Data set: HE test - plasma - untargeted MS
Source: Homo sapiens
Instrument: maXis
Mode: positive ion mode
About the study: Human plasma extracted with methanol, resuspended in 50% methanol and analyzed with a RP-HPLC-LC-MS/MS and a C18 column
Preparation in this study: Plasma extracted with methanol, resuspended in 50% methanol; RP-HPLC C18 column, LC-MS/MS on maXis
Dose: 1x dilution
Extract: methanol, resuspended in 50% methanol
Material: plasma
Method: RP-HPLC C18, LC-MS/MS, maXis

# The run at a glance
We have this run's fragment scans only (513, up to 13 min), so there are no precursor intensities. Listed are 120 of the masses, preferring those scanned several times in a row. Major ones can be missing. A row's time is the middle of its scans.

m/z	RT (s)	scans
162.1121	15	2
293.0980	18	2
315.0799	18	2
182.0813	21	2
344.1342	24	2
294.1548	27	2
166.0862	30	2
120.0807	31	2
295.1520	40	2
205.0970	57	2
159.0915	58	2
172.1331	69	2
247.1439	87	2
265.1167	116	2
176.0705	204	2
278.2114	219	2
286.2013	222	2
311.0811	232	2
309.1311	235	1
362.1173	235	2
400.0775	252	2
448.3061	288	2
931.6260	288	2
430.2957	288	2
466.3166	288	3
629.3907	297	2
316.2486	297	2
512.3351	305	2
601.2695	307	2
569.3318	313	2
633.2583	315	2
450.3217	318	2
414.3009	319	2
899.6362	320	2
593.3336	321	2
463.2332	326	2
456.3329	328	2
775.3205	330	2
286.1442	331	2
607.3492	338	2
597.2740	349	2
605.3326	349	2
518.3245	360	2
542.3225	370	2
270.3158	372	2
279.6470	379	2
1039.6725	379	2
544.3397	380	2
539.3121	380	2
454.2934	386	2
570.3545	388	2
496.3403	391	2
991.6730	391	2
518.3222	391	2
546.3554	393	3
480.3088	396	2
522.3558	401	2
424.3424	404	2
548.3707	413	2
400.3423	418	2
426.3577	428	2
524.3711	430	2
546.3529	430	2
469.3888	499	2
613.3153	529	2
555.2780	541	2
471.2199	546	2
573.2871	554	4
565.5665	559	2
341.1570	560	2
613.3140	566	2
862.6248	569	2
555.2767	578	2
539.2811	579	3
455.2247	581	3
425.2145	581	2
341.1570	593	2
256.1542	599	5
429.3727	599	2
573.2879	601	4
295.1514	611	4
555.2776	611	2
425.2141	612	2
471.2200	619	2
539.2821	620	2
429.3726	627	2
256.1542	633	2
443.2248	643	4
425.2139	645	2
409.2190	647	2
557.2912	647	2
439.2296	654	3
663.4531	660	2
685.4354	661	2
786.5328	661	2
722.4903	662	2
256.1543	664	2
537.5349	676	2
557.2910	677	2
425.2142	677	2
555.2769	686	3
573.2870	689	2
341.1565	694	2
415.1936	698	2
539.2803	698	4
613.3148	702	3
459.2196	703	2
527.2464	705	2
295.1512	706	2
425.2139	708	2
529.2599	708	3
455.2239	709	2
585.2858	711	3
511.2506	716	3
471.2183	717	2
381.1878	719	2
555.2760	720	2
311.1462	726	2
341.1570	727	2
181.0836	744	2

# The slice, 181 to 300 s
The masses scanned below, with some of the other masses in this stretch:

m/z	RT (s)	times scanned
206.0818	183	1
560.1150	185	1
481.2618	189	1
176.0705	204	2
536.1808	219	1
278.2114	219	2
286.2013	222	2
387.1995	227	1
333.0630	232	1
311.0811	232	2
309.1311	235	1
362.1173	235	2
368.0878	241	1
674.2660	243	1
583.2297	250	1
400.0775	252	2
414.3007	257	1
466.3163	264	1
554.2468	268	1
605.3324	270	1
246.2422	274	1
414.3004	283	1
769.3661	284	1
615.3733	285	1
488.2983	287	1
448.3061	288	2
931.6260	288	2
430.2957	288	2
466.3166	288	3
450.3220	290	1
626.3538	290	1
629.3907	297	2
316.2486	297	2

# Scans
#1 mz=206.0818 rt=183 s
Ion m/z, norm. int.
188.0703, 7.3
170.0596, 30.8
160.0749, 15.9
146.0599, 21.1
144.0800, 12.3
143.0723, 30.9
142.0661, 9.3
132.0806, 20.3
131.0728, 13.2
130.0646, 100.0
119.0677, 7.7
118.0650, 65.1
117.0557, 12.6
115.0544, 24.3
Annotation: Neutral formula C11H11NO3 ([M+H]+); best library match Indolelactic acid, SMILES O=C(O)C(O)Cc1c[nH]c2ccccc12. Regioisomers cannot be ruled out by MS2.
Assigned peaks: 115.0544 C9H7+ (loss of C2H5NO3); 118.0650 C8H8N+ (*c1c[nH]c2ccccc12); 130.0646 C9H8N+ indolylmethyl (quinolinium); 131.0728 C9H9N+•; 132.0806 C9H10N+ (*Cc1c[nH]c2ccccc12); 142.0661 C10H8N+ (loss of CH2O2 + H2O); 143.0723 C10H9N+•; 144.0800 C10H10N+ (loss of CH2O3); 146.0599 C9H8NO+ (loss of C2H4O2); 160.0749 C10H10NO+ (loss of CH2O2); 170.0596 C11H8NO+ (loss of 2 H2O); 188.0703 C11H10NO2+ (loss of H2O)

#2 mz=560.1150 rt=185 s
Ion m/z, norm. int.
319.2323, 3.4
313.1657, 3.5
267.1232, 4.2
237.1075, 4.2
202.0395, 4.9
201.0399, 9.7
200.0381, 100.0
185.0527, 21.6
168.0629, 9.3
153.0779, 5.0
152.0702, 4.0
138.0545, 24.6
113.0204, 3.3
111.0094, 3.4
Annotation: Likely formula C22H23F2N3O10S ([M+H]+, ion C22H24F2N3O10S+). Estimated probability 0.74.
Chance of each structure for C22H23F2N3O10S [M+H]+: COc1ccnc(CS(=O)c2nc3ccc(OC(F)F)cc3n2C2OC(C(=O)O)C(O)C(O)C2O)c1OC (in silico): 17%; none of these: 83%
Assigned peaks: 138.0545 C7H8NO2+; 152.0702 C8H10NO2+; 185.0527 C8H7F2N2O+

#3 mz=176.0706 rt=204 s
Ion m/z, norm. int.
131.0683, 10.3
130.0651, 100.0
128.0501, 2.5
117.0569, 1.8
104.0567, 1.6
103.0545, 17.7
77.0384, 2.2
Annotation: [M+H]+ of C10H9NO2, probably Indole-3-acetic acid, O=C(O)Cc1c[nH]c2ccccc12. Estimated probability 0.71.
Chance of each structure for C10H9NO2 [M+H]+: Indole-3-acetic acid, O=C(O)Cc1c[nH]c2ccccc12: 71%; none of these: 29%
Assigned peaks: 103.0545 C8H7+ (loss of C2H3NO2); 130.0651 C9H8N+ indolylmethyl (quinolinium)

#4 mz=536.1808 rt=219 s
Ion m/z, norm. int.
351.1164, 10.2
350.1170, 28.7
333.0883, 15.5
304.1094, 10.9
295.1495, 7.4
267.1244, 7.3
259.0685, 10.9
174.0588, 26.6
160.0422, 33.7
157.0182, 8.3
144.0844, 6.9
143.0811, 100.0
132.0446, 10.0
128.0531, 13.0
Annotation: [M+H]+ of C23H29N5O8S; a weak lead is CCN1CCN(C(=O)NC(C(=O)NC(C(=O)O)C2NC(C(=O)O)C(C)(C)S2)c2ccccc2)C(=O)C1=O or something close to it. Estimated probability 0.65. Likely class: Carboxylic acids and derivatives.
Assigned peaks: 128.0531 C6H10NS+; 132.0446 C8H6NO+; 143.0811 C6H11N2O2+; 157.0182 C4H5N4OS+; 160.0422 C6H10NO2S+; 174.0588 C7H12NO2S+; 259.0685 C10H13NO7+•; 350.1170 C16H20N3O4S+; 351.1164 C20H19N2O2S+

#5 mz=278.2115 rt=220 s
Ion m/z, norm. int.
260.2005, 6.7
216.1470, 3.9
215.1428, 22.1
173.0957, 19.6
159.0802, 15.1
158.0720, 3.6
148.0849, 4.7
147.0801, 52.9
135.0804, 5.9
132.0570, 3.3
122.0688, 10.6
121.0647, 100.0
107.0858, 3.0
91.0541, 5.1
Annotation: [M+H]+ of Venlafaxine (C17H27NO2); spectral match. c1cc(OC)ccc1C(CN(C)C)C1(O)CCCCC1.
Assigned peaks: 121.0647 C8H9O+; 135.0804 C9H11O+; 147.0801 C10H11O+; 215.1428 C15H19O+; 260.2005 C17H26NO+ (loss of H2O)

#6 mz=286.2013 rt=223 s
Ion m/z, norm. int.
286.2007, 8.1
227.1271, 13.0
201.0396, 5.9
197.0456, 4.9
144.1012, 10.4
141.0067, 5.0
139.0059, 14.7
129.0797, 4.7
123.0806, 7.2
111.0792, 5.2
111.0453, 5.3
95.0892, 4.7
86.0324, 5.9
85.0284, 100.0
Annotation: Fragments are those of a acylcarnitine. Mass fits CAR 8:1, C15H27NO4, as [M+H]+. Double-bond position and branching are not determined.
Assigned peaks: 85.0284 C4H5O2+; 144.1012 C7H14NO2+; 227.1271 C12H19O4+ (loss of C3H9N); 286.2007 precursor

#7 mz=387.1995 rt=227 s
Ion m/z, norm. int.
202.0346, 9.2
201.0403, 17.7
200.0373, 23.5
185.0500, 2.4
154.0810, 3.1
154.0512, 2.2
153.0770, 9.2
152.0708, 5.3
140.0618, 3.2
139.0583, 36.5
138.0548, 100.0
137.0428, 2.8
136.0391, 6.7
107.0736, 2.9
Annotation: Small ions: 153.0770 C6H9N4O+, 152.0708 C8H10NO2+, 138.0548 C7H8NO2+.

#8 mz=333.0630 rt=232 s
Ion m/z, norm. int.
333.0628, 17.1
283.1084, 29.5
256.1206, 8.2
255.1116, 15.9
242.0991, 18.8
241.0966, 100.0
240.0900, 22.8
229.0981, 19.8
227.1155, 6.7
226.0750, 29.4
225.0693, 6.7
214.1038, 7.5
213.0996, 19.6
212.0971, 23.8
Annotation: Ion formula C12H14N4NaO4S+; adduct and structure open. Another ion of the same compound would help confirm this.

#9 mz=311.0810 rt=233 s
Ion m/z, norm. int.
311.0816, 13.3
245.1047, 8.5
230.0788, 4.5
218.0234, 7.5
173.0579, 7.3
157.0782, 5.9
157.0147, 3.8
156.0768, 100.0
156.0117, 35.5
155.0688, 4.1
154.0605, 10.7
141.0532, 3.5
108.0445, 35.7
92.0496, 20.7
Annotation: [M+H]+ of C12H14N4O4S, probably Sulfadimethoxine, COc1cc(NS(=O)(=O)c2ccc(N)cc2)nc(OC)n1. Estimated probability 0.78.
Chance of each structure for C12H14N4O4S [M+H]+: Sulfadimethoxine, COc1cc(NS(=O)(=O)c2ccc(N)cc2)nc(OC)n1: 78%; sulphamoprine, COc1cc(OC)nc(NS(=O)(=O)c2ccc(N)cc2)n1: 9%; Sulfadoxine, COc1ncnc(NS(=O)(=O)c2ccc(N)cc2)c1OC: 5%; none of these: 8%
Assigned peaks: 92.0496 C6H6N+ (*c1ccc(N)cc1); 108.0445 C6H6NO+; 154.0605 C6H8N3O2+ (*Nc1cc(OC)nc(OC)n1); 156.0117 C6H6NO2S+ (*S(=O)(=O)c1ccc(N)cc1); 156.0768 C6H10N3O2+ (*Nc1cc(OC)nc(OC)n1); 218.0234 C6H8N3O4S+ (*S(=O)(=O)Nc1cc(OC)nc(OC)n1); 311.0816 precursor

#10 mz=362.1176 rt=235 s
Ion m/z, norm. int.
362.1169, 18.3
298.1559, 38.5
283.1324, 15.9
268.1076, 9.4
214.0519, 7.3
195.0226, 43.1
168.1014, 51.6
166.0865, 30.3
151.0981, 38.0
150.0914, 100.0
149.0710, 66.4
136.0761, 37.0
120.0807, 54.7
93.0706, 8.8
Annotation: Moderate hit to Omeprazole sulfone, COc1ccc2[nH]c(S(=O)(=O)Cc3ncc(C)c(OC)c3C)nc2c1; C17H19N3O4S as [M+H]+. The formula is firmer than the structure.
Assigned peaks: 93.0706 C7H9+; 120.0807 C8H10N+; 136.0761 C8H10NO+; 149.0710 C8H9N2O+; 150.0914 C9H12NO+; 166.0865 C9H12NO2+; 168.1014 C9H14NO2+; 283.1324 C16H17N3O2+•; 298.1559 C17H20N3O2+ (loss of O2S); 362.1169 precursor

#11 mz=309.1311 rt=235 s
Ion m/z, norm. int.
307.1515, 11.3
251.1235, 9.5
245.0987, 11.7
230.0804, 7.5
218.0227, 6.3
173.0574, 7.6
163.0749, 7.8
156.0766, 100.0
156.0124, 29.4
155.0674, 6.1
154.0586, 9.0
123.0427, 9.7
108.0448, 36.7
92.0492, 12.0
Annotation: Small ions: 156.0766 C6H10N3O2+, 108.0448 C6H6NO+, 92.0492 C6H6N+.

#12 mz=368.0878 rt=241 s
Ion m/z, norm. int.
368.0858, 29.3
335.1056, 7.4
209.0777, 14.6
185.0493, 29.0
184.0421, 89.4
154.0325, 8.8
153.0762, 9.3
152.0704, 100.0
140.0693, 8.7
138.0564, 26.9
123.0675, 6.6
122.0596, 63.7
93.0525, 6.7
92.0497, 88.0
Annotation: [M+H]+ of Pantoprazole sulfide (C16H15F2N3O3S); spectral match. COc1ccnc(CSc2nc3cc(OC(F)F)ccc3[nH]2)c1OC.
Assigned peaks: 122.0596 C7H8NO+; 138.0564 C4H9FNO3+; 152.0704 C8H10NO2+ (*Cc1nccc(OC)c1OC); 184.0421 C8H10NO2S+ (*SCc1nccc(OC)c1OC); 368.0858 precursor

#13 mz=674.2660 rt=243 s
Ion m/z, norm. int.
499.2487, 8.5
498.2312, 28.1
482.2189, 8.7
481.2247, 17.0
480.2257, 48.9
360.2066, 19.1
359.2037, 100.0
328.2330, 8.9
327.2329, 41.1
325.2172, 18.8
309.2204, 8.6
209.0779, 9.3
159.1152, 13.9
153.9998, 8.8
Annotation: Formula C30H34F3N9O6 ([M+H]+), rings plus double bonds: 17. No structure assigned.

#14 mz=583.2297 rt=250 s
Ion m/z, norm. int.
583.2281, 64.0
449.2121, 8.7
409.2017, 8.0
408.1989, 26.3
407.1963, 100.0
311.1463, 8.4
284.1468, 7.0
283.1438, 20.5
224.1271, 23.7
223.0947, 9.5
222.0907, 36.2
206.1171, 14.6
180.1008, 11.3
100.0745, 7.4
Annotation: Likely formula C30H34N2O10 ([M+H]+, ion C30H35N2O10+). Estimated probability 0.94.
Assigned peaks: 206.1171 C12H16NO2+; 222.0907 C15H12NO+; 283.1438 C17H19N2O2+; 407.1963 C24H27N2O4+; 583.2281 precursor

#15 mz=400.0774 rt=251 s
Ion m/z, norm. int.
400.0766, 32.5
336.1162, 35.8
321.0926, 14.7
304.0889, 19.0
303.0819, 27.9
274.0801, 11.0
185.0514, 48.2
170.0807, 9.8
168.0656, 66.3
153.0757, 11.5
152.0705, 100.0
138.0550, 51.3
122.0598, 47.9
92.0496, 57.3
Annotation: [M+H]+ of C16H15F2N3O5S, probably COc1ccnc(CS(=O)(=O)c2nc3ccc(OC(F)F)cc3[nH]2)c1OC. Estimated probability 0.80.
Chance of each structure for C16H15F2N3O5S [M+H]+: COc1ccnc(CS(=O)(=O)c2nc3ccc(OC(F)F)cc3[nH]2)c1OC: 80%; none of these: 20%
Assigned peaks: 92.0496 C6H6N+; 122.0598 C7H8NO+; 138.0550 C7H8NO2+ (*c1nccc(OC)c1OC); 152.0705 C8H10NO2+ (*Cc1nccc(OC)c1OC); 274.0801 C14H13FN3S+; 304.0889 C15H12F2N3O2+ (loss of CH4O3S); 321.0926 C15H13F2N3O3+•; 336.1162 C16H16F2N3O3+ (loss of O2S); 400.0766 precursor

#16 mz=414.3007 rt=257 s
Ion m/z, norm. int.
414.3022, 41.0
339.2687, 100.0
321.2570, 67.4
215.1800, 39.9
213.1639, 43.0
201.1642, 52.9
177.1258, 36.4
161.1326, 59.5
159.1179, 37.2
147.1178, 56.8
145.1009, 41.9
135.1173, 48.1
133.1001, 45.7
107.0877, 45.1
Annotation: Ion formula C26H40NO3+; adduct and structure open. Estimated probability 1.00. Likely class: Steroids and steroid derivatives.
Assigned peaks: 135.1173 C10H15+; 145.1009 C11H13+; 147.1178 C11H15+; 161.1326 C12H17+; 201.1642 C15H21+; 213.1639 C16H21+; 215.1800 C16H23+; 321.2570 C24H33+ (loss of C2H7NO3); 339.2687 C24H35O+ (loss of C2H5NO2); 414.3022 precursor

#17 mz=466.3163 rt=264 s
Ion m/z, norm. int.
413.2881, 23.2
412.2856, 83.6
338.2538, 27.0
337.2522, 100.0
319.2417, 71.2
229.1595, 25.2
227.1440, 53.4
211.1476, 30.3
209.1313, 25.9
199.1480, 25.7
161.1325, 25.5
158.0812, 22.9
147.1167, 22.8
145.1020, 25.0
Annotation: C26H43NO6, seen as [M+H]+. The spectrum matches glycocholic acid, C1(O)CC2CC(O)CCC2(C)C2CC(O)C3(C)C(C(C)CCC(=O)NCC(=O)O)CCC3C12 (MSI level 2). The spectrum does not separate it from glycohyocholic acid (CC(CCC(=O)NCC(=O)O)C1CCC2C3C(O)C(O)C4CC(O)CCC4(C)C3CCC12C).
Assigned peaks: 145.1020 C11H13+; 147.1167 C11H15+; 158.0812 C7H12NO3+; 161.1325 C12H17+; 199.1480 C15H19+; 211.1476 C16H19+; 227.1440 C16H19O+; 229.1595 C16H21O+; 319.2417 C24H31+; 337.2522 C24H33O+; 412.2856 C26H38NO3+ (loss of 3 H2O)

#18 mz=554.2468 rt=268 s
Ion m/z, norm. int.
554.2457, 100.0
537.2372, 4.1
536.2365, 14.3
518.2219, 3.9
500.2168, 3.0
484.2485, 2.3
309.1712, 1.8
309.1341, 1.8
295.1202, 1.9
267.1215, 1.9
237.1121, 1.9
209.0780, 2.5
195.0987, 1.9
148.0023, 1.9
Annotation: Losses from the precursor: H2O to 536.2365.

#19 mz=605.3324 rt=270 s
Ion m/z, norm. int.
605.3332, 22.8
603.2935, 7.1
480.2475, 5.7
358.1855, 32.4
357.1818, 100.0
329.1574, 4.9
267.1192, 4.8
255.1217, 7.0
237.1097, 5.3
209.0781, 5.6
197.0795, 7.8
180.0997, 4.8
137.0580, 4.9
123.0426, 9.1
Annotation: Likely formula C34H44N4O6 ([M+H]+, ion C34H45N4O6+). A better scan would help confirm this. Estimated probability 0.72.
Assigned peaks: 357.1818 C20H25N2O4+; 605.3332 precursor

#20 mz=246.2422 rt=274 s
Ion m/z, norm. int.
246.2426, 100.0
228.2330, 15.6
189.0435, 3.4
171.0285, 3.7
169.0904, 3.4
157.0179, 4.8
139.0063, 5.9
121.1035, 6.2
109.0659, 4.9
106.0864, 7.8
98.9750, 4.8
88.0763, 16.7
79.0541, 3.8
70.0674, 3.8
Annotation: Ion formula C14H32NO2+; adduct and structure open. A better scan would help confirm this.

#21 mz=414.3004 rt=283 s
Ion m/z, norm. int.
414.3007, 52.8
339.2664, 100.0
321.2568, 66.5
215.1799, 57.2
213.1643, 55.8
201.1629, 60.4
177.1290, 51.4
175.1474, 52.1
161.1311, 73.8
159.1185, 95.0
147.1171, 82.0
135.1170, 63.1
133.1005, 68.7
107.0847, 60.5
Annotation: Ion formula C26H40NO3+; adduct and structure open. Estimated probability 1.00. Likely class: Steroids and steroid derivatives.
Assigned peaks: 107.0847 C8H11+; 133.1005 C10H13+; 135.1170 C10H15+; 147.1171 C11H15+; 175.1474 C13H19+; 201.1629 C15H21+; 213.1643 C16H21+; 215.1799 C16H23+; 321.2568 C24H33+ (loss of C2H7NO3); 414.3007 precursor

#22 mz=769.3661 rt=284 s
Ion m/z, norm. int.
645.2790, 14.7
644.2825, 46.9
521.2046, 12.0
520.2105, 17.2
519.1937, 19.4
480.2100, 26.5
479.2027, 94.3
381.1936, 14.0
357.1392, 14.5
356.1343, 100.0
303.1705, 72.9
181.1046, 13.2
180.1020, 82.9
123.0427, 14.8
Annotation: Likely formula C39H52N4O12 ([M+H]+, ion C39H53N4O12+). Estimated probability 0.72. Likely class: Tetrapyrroles and derivatives.
Assigned peaks: 180.1020 C10H14NO2+; 303.1705 C17H23N2O3+; 356.1343 C16H22NO8+; 479.2027 C23H31N2O9+; 480.2100 C23H32N2O9+•; 519.1937 C20H31N4O12+; 520.2105 C30H32O8+•; 644.2825 C32H42N3O11+

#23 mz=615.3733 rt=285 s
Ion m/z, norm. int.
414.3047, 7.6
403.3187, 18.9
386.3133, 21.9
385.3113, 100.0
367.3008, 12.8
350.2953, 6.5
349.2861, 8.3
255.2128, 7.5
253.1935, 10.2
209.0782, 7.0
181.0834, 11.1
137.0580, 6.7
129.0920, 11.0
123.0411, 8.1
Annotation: Ion formula probably C32H55O11+. The call may need more than this one scan. Estimated probability 0.54.
Assigned peaks: 129.0920 C7H13O2+; 385.3113 C26H41O2+

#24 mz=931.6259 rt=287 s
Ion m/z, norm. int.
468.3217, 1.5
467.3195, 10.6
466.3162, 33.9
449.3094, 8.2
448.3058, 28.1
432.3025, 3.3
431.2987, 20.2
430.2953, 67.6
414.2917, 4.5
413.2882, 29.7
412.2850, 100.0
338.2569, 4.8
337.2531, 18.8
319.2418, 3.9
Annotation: Ion formula C52H87N2O12+; adduct and structure open. Estimated probability 1.00.
Assigned peaks: 337.2531 C24H33O+; 412.2850 C26H38NO3+; 430.2953 C26H40NO4+; 448.3058 C26H42NO5+; 466.3162 C26H44NO6+

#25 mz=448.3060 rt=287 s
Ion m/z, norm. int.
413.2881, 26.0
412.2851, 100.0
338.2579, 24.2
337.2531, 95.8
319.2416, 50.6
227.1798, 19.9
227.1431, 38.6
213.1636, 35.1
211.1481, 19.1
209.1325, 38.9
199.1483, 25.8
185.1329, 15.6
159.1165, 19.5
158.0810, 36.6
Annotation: Ion formula C26H42NO5+; adduct and structure open. Estimated probability 1.00. Likely class: Steroids and steroid derivatives.
Assigned peaks: 158.0810 C7H12NO3+; 159.1165 C12H15+; 185.1329 C14H17+; 199.1483 C15H19+; 209.1325 C16H17+; 211.1481 C16H19+; 213.1636 C16H21+; 227.1431 C16H19O+; 227.1798 C17H23+; 319.2416 C24H31+; 337.2531 C24H33O+; 412.2851 C26H38NO3+ (loss of 2 H2O)

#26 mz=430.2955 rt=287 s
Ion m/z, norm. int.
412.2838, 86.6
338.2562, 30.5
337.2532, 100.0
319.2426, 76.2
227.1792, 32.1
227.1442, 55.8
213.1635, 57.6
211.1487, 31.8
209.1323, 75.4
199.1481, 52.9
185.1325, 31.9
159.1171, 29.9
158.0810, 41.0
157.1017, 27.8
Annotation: Ion formula C26H40NO4+; adduct and structure open. Estimated probability 1.00. Likely class: Steroids and steroid derivatives.
Assigned peaks: 157.1017 C12H13+; 158.0810 C7H12NO3+; 159.1171 C12H15+; 185.1325 C14H17+; 199.1481 C15H19+; 209.1323 C16H17+; 211.1487 C16H19+; 213.1635 C16H21+; 227.1792 C17H23+; 319.2426 C24H31+; 337.2532 C24H33O+ (loss of C2H7NO3); 412.2838 C26H38NO3+ (loss of H2O)

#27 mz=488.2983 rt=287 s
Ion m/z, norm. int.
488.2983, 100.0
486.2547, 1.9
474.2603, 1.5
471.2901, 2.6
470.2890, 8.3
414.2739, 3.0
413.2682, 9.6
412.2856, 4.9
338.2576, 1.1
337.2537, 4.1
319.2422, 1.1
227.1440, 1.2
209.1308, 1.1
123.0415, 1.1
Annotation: Tentatively glycocholic acid, CC(CCC(=O)NCC(=O)O)C1CCC2C3C(O)CC4CC(O)CCC4(C)C3CC(O)C12C (C26H43NO6, [M+Na]+). Estimated probability 0.62. Likely class: Steroids and steroid derivatives.
Chance of each structure for C26H43NO6 [M+Na]+: glycocholic acid, CC(CCC(=O)NCC(=O)O)C1CCC2C3C(O)CC4CC(O)CCC4(C)C3CC(O)C12C: 62%; CC(CCC(=O)NCC(=O)O)C1CCC2C3(O)CCC4CC(O)CCC4(C)C3CC(O)C12C: 4%; none of these: 34%
Assigned peaks: 227.1440 C16H19O+; 319.2422 C24H31+; 337.2537 C24H33O+; 412.2856 C26H38NO3+; 413.2682 C26H37O4+; 470.2890 C26H41NNaO5+ (loss of H2O); 488.2983 precursor

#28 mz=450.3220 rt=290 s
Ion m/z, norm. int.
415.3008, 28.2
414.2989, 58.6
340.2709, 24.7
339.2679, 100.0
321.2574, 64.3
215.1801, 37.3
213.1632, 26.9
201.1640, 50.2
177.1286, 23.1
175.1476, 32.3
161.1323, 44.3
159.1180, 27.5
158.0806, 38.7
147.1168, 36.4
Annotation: Glycoursodeoxycholic acid, C26H43NO5, [M+H]+, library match (level 2). SMILES CC(CCC(=O)NCC(=O)O)C1CCC2C3C(O)CC4CC(O)CCC4(C)C3CCC12C The isomer glycodeoxycholic acid (CC(CCC(=O)NCC(=O)O)C1CCC2C3CCC4CC(O)CCC4(C)C3CC(O)C12C) fits about as well.
Assigned peaks: 147.1168 C11H15+; 158.0806 C7H12NO3+; 161.1323 C12H17+; 175.1476 C13H19+; 201.1640 C15H21+; 213.1632 C16H21+; 215.1801 C16H23+; 321.2574 C24H33+; 339.2679 C24H35O+; 414.2989 C26H40NO3+ (loss of 2 H2O)

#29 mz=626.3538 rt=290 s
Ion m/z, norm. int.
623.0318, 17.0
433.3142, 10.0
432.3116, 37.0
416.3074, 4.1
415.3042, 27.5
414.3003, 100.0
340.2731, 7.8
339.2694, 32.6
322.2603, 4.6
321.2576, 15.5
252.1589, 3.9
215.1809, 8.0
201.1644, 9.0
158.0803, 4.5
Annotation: Level 3: related to the [M+H]+ ion of a known compound, CC(CCC(=O)O)C1CCC2C3CCC4CC(OC5OC(C(=O)O)C(O)C(O)C5O)CCC4(C)C3CC(O)C12C, with +C2H3NO (+57.0215 Da). Formula C32H51NO11, [M+H]+. The link is tentative.
Assigned peaks: 201.1644 C15H21+; 252.1589 C14H22NO3+; 321.2576 C24H33+; 339.2694 C24H35O+; 414.3003 C26H40NO3+

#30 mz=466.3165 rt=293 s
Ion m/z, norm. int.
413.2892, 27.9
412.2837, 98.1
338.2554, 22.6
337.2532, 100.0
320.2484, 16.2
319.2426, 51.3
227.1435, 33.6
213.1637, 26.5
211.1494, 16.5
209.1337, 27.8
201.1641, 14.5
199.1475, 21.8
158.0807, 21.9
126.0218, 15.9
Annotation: Comes out with scan 27, and together they fit one molecule, C26H43NO6, as [M+Na]+ there and [M+H]+ here. [M+H]+ of C26H43NO6. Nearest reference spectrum glycocholic acid, CC(CCC(=O)NCC(=O)O)C1CCC2C3C(O)CC4CC(O)CCC4(C)C3CC(O)C12C; the fit is partial, so an isomer is as likely.
Assigned peaks: 158.0807 C7H12NO3+; 199.1475 C15H19+; 201.1641 C15H21+; 213.1637 C16H21+; 227.1435 C16H19O+; 319.2426 C24H31+; 337.2532 C24H33O+; 412.2837 C26H38NO3+ (loss of 3 H2O)

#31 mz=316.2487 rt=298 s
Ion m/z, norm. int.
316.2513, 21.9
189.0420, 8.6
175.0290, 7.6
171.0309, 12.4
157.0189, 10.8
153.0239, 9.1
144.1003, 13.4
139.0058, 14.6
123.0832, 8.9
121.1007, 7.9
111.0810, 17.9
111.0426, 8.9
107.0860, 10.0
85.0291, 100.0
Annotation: Ion formula C17H34NO4+; adduct and structure open. Estimated probability 0.98.
Assigned peaks: 85.0291 C4H5O2+; 107.0860 C8H11+; 111.0810 C7H11O+; 121.1007 C9H13+; 316.2513 precursor

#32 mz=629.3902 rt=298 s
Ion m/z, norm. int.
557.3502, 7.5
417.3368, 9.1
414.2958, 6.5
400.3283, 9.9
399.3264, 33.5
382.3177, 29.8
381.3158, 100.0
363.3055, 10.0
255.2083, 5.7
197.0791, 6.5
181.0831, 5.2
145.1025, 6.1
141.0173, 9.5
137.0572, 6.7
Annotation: Ion formula C33H57O11+; adduct and structure open. A better scan would help confirm this. Much of the strong signal is not assigned to this ion.

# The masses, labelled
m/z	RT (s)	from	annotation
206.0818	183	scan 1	putatively Indolelactic acid, C11H11NO3 [M+H]+
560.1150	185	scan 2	probably C22H23F2N3O10S [M+H]+
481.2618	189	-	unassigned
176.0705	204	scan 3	likely Indole-3-acetic acid, C10H9NO2 [M+H]+
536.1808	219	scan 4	tentatively CCN1CCN(C(=O)NC(C(=O)NC(C(=O)O)C2NC(C(=O)O)C(C)(C)S2)c2ccccc2)C(=O)C1=O or an isomer, C23H29N5O8S [M+H]+
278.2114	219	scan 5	putatively Venlafaxine, C17H27NO2 [M+H]+
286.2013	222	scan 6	CAR 8:1, C15H27NO4 [M+H]+
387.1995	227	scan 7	unassigned
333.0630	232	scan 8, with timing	probably [M+Na]+ of the molecule that gives 311.0811 (likely Sulfadimethoxine), often an added standard
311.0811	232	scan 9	likely Sulfadimethoxine, C12H14N4O4S [M+H]+, often an added standard
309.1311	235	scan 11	unassigned
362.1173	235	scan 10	tentatively Omeprazole sulfone or an isomer, C17H19N3O4S [M+H]+
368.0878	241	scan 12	putatively Pantoprazole sulfide, C16H15F2N3O3S [M+H]+
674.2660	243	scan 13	probably C30H34F3N9O6 [M+H]+
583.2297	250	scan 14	probably C30H34N2O10 [M+H]+
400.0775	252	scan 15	likely COc1ccnc(CS(=O)(=O)c2nc3ccc(OC(F)F)cc3[nH]2)c1OC, C16H15F2N3O5S [M+H]+
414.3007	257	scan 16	C26H40NO3+
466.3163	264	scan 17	putatively glycocholic acid or an isomer, C26H43NO6 [M+H]+
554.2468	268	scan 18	unassigned
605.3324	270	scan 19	probably C34H44N4O6 [M+H]+
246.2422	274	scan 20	probably C14H32NO2+
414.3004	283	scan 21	C26H40NO3+
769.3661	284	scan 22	probably C39H52N4O12 [M+H]+
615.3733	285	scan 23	tentatively C32H55O11+
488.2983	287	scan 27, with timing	probably [M+Na]+ of the molecule that gives 466.3166 (tentatively glycocholic acid or an isomer)
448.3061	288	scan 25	C26H42NO5+
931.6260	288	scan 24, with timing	probably [2M+H]+ of the molecule that gives 466.3166 (tentatively glycocholic acid or an isomer)
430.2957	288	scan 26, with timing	probably [M+H-2H2O]+ of the molecule that gives 466.3166 (tentatively glycocholic acid or an isomer)
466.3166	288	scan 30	tentatively glycocholic acid or an isomer, C26H43NO6 [M+H]+
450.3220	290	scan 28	putatively Glycoursodeoxycholic acid or an isomer, C26H43NO5 [M+H]+
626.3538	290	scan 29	probably C32H51NO11 [M+H]+
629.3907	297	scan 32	probably C33H57O11+ (the spectrum may be mixed)
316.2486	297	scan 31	C17H34NO4+

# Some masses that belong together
- At 232 s, 2 masses probably come from one molecule, likely Sulfadimethoxine (C12H14N4O4S), often an added standard: 311.0811 [M+H]+ and 333.0630 [M+Na]+.
- At 288 s, 4 masses probably come from one molecule, tentatively glycocholic acid or an isomer (C26H43NO6): 466.3166 [M+H]+, 488.2983 [M+Na]+, 430.2957 [M+H-2H2O]+ and 931.6260 [2M+H]+.